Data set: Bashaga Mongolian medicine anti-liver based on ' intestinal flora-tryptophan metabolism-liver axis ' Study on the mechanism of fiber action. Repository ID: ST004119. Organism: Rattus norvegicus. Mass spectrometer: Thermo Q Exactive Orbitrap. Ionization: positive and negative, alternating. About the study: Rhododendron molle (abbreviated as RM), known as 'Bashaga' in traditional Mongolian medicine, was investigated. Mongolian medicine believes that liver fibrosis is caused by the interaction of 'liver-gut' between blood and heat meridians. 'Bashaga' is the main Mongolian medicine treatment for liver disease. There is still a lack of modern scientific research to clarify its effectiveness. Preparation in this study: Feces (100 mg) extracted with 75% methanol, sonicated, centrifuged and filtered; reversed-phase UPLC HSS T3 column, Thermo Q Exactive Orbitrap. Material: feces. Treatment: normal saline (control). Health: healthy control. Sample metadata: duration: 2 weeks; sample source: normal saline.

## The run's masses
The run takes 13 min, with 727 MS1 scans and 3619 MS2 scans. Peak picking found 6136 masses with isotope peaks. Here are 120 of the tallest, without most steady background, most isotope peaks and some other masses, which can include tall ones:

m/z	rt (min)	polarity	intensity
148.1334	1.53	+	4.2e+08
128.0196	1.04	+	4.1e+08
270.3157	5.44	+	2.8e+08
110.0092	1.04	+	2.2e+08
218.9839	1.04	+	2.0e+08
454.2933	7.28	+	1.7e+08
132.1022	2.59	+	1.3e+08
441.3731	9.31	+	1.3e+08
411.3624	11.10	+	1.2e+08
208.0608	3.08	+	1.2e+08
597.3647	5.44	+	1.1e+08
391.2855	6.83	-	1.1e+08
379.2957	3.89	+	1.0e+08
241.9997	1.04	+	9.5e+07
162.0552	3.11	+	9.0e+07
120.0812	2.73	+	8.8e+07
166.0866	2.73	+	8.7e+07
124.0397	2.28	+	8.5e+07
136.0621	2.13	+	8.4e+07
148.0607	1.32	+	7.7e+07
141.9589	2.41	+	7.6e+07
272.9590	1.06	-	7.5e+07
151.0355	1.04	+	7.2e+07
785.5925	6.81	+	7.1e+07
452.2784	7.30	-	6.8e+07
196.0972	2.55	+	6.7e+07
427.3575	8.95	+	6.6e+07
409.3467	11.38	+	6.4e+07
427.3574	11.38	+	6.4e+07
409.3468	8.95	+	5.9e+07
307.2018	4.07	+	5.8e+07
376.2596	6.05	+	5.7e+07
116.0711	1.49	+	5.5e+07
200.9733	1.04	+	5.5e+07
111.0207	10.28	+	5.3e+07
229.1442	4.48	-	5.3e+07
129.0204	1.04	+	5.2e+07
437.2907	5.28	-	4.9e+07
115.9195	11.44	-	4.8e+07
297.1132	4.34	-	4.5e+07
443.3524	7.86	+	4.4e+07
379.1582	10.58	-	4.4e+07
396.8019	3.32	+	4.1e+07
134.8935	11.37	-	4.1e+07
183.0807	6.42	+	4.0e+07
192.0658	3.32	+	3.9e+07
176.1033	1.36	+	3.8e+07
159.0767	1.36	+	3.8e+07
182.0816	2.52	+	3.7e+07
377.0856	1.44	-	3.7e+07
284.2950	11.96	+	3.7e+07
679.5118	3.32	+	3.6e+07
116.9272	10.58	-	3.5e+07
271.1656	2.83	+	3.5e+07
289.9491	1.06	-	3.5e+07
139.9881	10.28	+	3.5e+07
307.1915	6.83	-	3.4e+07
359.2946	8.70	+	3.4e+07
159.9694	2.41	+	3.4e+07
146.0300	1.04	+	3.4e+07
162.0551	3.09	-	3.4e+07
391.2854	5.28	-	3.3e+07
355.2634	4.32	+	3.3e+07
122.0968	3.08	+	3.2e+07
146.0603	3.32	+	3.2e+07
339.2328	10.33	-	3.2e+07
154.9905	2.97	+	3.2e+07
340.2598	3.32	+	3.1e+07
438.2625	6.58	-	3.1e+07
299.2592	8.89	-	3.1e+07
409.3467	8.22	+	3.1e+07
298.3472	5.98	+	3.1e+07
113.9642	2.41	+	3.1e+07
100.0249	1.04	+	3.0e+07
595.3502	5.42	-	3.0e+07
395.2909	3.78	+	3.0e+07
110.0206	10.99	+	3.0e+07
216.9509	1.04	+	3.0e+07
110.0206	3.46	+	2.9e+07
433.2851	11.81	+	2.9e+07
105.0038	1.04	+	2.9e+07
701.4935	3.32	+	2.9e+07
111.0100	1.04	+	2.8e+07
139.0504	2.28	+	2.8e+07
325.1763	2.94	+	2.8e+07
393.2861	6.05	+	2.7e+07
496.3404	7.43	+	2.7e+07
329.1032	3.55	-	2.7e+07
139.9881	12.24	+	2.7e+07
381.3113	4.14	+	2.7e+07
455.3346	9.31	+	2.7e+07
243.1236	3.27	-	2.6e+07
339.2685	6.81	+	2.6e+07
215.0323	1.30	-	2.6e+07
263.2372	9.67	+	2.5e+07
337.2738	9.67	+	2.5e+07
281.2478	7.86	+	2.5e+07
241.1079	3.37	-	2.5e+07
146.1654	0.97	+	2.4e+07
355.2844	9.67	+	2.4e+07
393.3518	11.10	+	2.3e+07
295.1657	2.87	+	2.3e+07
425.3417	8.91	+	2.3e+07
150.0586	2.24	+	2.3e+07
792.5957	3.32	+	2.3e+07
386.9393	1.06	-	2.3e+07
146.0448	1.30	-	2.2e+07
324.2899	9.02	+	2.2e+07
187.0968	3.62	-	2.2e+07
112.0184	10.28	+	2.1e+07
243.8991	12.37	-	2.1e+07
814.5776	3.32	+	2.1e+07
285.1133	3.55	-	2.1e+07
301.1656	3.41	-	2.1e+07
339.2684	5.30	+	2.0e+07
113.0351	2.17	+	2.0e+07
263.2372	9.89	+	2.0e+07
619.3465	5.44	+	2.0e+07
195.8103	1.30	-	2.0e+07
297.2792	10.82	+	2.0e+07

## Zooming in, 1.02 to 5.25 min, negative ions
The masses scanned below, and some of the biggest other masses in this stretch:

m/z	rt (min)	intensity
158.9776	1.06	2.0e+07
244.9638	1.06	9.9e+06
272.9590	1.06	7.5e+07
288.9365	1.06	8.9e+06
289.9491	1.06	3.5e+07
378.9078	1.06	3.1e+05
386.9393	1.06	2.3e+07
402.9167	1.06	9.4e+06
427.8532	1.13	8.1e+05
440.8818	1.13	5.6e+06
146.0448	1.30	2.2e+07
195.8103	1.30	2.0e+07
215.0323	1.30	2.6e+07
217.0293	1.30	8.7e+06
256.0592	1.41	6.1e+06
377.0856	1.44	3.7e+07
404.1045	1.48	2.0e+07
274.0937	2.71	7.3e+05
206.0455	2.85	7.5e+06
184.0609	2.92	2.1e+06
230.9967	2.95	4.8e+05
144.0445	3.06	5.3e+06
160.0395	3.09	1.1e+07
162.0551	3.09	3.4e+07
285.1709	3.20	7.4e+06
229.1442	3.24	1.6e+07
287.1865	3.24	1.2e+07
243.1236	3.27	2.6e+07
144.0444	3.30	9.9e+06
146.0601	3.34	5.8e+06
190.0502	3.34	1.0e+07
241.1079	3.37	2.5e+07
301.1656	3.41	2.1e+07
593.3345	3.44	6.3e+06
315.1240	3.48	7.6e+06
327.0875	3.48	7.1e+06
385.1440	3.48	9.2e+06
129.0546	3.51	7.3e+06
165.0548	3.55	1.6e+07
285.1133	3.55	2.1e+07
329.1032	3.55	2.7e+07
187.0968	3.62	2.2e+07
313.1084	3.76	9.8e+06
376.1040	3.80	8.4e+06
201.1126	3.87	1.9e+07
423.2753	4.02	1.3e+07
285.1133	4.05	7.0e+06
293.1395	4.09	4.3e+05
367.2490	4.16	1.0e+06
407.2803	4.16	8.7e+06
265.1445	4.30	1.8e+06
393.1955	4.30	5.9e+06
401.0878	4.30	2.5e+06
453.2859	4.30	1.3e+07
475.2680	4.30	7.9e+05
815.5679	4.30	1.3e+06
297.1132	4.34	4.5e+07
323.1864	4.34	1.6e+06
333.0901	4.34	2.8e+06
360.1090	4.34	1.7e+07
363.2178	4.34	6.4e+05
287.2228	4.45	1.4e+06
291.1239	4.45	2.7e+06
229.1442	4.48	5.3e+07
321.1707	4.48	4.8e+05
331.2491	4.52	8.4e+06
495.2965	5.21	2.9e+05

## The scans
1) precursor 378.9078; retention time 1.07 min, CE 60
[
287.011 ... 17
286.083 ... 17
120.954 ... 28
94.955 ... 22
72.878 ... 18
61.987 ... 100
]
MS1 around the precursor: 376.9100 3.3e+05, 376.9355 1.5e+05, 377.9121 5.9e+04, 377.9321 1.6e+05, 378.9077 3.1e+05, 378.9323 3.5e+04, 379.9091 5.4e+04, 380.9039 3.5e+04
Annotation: Likely inorganic or metal-containing ion.

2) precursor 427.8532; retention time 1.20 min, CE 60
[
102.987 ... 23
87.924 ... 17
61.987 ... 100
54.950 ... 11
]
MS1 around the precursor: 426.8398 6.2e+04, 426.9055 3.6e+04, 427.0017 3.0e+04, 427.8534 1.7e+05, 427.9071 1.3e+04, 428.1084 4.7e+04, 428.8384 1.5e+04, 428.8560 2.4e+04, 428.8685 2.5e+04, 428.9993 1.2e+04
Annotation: Likely inorganic or metal-containing ion.

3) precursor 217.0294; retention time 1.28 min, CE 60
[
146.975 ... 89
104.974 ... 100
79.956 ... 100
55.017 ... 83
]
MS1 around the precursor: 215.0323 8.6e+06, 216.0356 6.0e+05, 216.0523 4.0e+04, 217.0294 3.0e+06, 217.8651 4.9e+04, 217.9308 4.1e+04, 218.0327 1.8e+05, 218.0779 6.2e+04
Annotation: Likely inorganic or metal-containing ion.

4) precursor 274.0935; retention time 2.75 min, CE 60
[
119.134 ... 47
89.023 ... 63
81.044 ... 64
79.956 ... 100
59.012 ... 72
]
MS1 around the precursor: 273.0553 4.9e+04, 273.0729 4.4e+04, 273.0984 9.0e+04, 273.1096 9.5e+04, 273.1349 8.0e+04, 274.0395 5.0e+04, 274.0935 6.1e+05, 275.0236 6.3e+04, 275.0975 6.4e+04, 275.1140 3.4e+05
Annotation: Ion formula probably C11H16NO7-. Some main peaks are unassigned, so the spectrum may be mixed.

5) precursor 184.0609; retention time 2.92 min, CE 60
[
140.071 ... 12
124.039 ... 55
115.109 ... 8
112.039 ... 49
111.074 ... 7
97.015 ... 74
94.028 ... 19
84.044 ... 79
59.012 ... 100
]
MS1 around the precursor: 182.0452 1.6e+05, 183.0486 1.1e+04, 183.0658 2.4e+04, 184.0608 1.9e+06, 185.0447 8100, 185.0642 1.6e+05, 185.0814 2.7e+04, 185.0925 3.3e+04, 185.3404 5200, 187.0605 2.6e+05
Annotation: Losses from the precursor: CO2 to 140.071, C2H4O2 to 124.039.

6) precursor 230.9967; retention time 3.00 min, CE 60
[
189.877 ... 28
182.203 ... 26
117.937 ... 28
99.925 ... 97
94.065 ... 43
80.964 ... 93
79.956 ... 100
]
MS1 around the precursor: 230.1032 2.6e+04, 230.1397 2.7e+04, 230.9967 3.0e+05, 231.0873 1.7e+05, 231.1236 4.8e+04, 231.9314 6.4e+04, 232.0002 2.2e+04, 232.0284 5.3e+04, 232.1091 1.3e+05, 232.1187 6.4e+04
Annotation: Likely inorganic or metal-containing ion.

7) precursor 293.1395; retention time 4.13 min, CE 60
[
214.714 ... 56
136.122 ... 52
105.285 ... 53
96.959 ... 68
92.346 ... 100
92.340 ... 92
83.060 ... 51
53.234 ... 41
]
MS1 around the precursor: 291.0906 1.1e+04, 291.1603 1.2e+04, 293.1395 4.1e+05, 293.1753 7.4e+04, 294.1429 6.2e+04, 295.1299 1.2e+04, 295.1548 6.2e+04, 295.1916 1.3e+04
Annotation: Ion formula probably C16H21O5-. Some main peaks are unassigned, so the spectrum may be mixed.

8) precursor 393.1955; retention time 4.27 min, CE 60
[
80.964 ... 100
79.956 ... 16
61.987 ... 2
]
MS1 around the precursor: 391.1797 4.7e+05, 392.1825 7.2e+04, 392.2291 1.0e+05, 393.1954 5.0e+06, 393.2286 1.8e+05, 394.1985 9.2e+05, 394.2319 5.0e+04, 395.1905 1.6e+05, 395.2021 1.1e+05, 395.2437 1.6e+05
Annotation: Ion formula probably C18H33O7S-. This scan alone may not settle the call.

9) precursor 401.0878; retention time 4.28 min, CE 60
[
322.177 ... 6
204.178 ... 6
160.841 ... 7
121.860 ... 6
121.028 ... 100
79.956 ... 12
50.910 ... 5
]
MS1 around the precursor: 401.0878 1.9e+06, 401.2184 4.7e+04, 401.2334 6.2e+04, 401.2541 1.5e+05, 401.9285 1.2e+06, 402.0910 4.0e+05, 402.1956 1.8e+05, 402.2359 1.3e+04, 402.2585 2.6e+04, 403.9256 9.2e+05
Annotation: Ion formula probably C20H17O9-. This scan alone may not settle the call.

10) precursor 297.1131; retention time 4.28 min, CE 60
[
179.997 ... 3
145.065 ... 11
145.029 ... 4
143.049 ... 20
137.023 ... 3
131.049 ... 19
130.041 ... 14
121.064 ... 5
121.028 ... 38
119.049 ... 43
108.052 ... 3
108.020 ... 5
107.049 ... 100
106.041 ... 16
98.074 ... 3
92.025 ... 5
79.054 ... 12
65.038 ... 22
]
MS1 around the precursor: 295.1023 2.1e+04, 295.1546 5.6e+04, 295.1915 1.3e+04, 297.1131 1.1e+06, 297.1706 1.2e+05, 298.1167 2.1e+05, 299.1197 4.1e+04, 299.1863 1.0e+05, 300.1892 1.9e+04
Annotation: Tentatively Enterolactone, O=C1OCC(Cc2cccc(O)c2)C1Cc1cccc(O)c1 (C18H18O4, [M-H]-).

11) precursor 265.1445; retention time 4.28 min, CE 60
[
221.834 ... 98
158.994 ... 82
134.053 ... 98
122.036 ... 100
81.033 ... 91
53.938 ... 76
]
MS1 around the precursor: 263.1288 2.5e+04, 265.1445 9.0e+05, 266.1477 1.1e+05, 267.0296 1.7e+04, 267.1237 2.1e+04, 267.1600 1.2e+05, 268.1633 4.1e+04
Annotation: Ion formula probably C15H21O4-. This scan alone may not settle the call. Some main peaks are unassigned, so the spectrum may be mixed.

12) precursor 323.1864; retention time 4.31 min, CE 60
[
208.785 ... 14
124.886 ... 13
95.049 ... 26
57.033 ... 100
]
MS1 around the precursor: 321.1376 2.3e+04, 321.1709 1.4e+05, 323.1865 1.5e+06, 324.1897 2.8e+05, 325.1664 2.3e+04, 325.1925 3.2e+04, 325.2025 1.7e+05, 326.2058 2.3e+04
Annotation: Ion formula probably C18H27O5-.

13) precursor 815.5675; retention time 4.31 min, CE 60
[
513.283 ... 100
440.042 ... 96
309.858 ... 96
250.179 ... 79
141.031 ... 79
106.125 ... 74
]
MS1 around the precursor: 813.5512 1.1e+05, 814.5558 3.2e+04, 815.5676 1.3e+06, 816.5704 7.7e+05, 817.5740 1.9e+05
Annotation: Composition C48H79O10-; not identified further. Another ion of the same compound would help confirm this. Some main peaks are unassigned, so the spectrum may be mixed.

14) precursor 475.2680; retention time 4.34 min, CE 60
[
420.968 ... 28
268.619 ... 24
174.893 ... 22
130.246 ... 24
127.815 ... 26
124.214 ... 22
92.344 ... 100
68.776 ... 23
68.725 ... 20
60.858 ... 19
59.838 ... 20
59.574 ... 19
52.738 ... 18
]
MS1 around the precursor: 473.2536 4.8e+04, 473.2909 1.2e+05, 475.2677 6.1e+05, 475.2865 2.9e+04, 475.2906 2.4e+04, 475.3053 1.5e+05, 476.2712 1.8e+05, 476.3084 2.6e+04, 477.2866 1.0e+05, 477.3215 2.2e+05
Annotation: Composition C25H40NaO7-; not identified further. Another ion of the same compound would help confirm this. Some main peaks are unassigned, so the spectrum may be mixed.

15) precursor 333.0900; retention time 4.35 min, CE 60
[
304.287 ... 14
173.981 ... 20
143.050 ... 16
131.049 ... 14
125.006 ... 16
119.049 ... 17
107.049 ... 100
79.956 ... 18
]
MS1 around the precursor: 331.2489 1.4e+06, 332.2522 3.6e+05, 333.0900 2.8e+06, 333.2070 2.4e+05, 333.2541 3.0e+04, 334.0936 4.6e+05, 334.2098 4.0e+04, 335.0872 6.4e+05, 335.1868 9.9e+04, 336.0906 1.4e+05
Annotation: Elutes with scan 10, and together they fit one molecule, C18H18O4, as [M-H]- there and [M+Cl]- here. The ion is then C18H18ClO4-.

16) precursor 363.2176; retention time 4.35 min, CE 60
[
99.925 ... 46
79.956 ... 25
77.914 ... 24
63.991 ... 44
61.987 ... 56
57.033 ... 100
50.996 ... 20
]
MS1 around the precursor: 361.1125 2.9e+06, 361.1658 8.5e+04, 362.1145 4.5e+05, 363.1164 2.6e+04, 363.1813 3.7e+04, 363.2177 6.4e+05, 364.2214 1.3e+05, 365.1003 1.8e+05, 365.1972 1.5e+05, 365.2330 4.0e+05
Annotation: Ion formula probably C21H31O5-. Some main peaks are unassigned, so the spectrum may be mixed.

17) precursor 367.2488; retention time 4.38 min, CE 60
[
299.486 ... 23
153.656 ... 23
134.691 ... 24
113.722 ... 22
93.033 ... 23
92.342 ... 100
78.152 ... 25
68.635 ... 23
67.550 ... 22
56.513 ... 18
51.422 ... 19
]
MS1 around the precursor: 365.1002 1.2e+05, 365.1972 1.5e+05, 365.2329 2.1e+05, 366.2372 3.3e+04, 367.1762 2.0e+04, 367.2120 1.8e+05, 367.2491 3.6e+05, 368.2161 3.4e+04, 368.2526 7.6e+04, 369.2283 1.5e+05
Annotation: Ion formula probably C21H35O5-. This scan alone may not settle the call. Some main peaks are unassigned, so the spectrum may be mixed.

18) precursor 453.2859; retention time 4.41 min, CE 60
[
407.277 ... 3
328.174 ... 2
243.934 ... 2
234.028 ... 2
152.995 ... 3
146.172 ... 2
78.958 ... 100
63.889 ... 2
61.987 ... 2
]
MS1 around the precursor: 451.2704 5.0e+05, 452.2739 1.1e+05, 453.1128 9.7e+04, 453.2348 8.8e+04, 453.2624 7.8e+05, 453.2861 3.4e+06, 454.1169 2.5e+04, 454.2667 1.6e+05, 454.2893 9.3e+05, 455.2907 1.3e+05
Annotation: Composition C25H41O7-; not identified further. This scan alone may not settle the call. Some main peaks are unassigned, so the spectrum may be mixed.

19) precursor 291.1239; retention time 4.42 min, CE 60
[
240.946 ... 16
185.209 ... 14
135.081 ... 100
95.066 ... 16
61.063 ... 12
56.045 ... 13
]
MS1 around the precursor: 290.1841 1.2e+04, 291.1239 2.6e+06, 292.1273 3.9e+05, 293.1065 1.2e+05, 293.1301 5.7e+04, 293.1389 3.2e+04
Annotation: Ion formula probably C16H19O5-.

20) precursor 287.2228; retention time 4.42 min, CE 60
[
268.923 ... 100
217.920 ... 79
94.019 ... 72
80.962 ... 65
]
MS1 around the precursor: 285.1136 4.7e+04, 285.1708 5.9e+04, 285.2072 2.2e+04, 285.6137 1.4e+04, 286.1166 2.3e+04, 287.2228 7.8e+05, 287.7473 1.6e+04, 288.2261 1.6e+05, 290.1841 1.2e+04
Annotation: Ion formula probably C16H31O4-. Some main peaks are unassigned, so the spectrum may be mixed.

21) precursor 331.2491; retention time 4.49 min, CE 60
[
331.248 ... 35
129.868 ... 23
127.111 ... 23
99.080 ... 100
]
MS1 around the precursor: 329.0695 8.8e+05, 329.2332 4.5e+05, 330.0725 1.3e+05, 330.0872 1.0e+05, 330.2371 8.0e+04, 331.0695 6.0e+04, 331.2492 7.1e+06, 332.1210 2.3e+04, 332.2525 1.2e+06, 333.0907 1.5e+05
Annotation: Ion formula probably C18H35O5-. Some main peaks are unassigned, so the spectrum may be mixed.

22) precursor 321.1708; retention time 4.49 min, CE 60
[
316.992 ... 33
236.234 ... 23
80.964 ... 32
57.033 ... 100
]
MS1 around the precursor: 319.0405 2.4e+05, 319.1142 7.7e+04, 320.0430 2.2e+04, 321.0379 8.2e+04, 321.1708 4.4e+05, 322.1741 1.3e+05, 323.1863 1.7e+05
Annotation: Ion formula probably C18H25O5-. Some main peaks are unassigned, so the spectrum may be mixed.

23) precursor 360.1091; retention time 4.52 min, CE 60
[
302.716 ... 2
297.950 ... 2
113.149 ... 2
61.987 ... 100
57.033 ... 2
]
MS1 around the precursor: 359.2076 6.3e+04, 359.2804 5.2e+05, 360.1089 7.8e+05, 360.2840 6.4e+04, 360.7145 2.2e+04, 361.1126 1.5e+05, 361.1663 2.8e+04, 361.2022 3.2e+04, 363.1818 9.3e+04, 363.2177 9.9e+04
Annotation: This mass peaks at the same time as that of scan 10, and the two masses fit one molecule, C18H18O4, as [M-H]- there and [M+NO3]- here. The ion is then C18H18NO7-.

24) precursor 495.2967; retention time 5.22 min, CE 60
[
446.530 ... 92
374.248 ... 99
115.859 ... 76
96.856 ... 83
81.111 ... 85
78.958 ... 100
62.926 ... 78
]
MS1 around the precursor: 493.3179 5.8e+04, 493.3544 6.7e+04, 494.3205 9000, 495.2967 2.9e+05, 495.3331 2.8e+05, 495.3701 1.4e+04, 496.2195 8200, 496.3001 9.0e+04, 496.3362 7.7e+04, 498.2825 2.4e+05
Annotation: Ion formula probably C27H43O8-. Some main peaks are unassigned, so the spectrum may be mixed. The spectrum may be mixed.

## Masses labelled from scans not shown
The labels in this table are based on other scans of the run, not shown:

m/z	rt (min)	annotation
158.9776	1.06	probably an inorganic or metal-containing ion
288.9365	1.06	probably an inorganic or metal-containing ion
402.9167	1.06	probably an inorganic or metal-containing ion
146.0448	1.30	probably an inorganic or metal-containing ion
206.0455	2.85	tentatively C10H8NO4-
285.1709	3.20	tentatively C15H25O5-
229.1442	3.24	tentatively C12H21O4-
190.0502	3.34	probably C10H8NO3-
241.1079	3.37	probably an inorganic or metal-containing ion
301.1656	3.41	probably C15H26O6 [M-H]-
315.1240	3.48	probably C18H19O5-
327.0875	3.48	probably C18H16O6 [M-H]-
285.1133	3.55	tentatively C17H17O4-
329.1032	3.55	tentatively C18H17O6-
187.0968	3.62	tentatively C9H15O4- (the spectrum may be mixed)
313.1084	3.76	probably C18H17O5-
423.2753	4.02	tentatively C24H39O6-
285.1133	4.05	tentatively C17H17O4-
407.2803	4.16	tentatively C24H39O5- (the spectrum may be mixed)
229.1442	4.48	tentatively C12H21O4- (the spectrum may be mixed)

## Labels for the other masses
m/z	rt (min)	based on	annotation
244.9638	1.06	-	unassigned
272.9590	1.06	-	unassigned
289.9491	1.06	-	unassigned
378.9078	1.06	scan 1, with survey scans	probably an isotope peak of 376.9103
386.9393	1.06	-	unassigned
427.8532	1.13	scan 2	probably an inorganic or metal-containing ion
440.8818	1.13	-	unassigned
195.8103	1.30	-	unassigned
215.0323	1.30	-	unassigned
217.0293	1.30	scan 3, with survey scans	probably an isotope peak of 215.0323
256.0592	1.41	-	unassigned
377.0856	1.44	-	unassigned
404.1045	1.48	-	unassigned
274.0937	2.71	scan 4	tentatively C11H16NO7- (the spectrum may be mixed)
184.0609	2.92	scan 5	unassigned
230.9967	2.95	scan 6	probably an inorganic or metal-containing ion
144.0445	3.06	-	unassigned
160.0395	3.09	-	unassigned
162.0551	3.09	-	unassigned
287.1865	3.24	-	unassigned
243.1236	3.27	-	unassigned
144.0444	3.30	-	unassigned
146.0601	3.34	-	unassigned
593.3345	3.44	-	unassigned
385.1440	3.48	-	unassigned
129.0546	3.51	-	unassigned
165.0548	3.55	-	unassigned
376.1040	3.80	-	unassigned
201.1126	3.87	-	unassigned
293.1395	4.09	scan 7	tentatively C16H21O5- (the spectrum may be mixed)
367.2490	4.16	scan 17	tentatively C21H35O5- (the spectrum may be mixed)
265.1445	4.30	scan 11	tentatively C15H21O4- (the spectrum may be mixed)
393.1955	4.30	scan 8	tentatively C18H33O7S-
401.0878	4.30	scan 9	tentatively C20H17O9-
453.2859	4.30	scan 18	probably C25H41O7- (the spectrum may be mixed)
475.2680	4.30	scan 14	probably C25H40NaO7- (the spectrum may be mixed)
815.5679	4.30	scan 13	probably C48H79O10- (the spectrum may be mixed)
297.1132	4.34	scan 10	tentatively Enterolactone, C18H18O4 [M-H]-
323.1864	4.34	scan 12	tentatively C18H27O5-
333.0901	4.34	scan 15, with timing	probably [M+Cl]- of the molecule that gives 297.1132 (tentatively Enterolactone)
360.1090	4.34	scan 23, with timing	probably [M+NO3]- of the molecule that gives 297.1132 (tentatively Enterolactone)
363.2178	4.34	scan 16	tentatively C21H31O5- (the spectrum may be mixed)
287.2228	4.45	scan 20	tentatively C16H31O4- (the spectrum may be mixed)
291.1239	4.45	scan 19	tentatively C16H19O5-
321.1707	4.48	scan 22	tentatively C18H25O5- (the spectrum may be mixed)
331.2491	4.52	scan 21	tentatively C18H35O5- (the spectrum may be mixed)
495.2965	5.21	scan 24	tentatively C27H43O8- (the spectrum may be mixed)

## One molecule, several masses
- At 4.34 min, 3 masses probably come from one molecule, tentatively Enterolactone (C18H18O4): 297.1132 [M-H]-, 333.0901 [M+Cl]- and 360.1090 [M+NO3]-.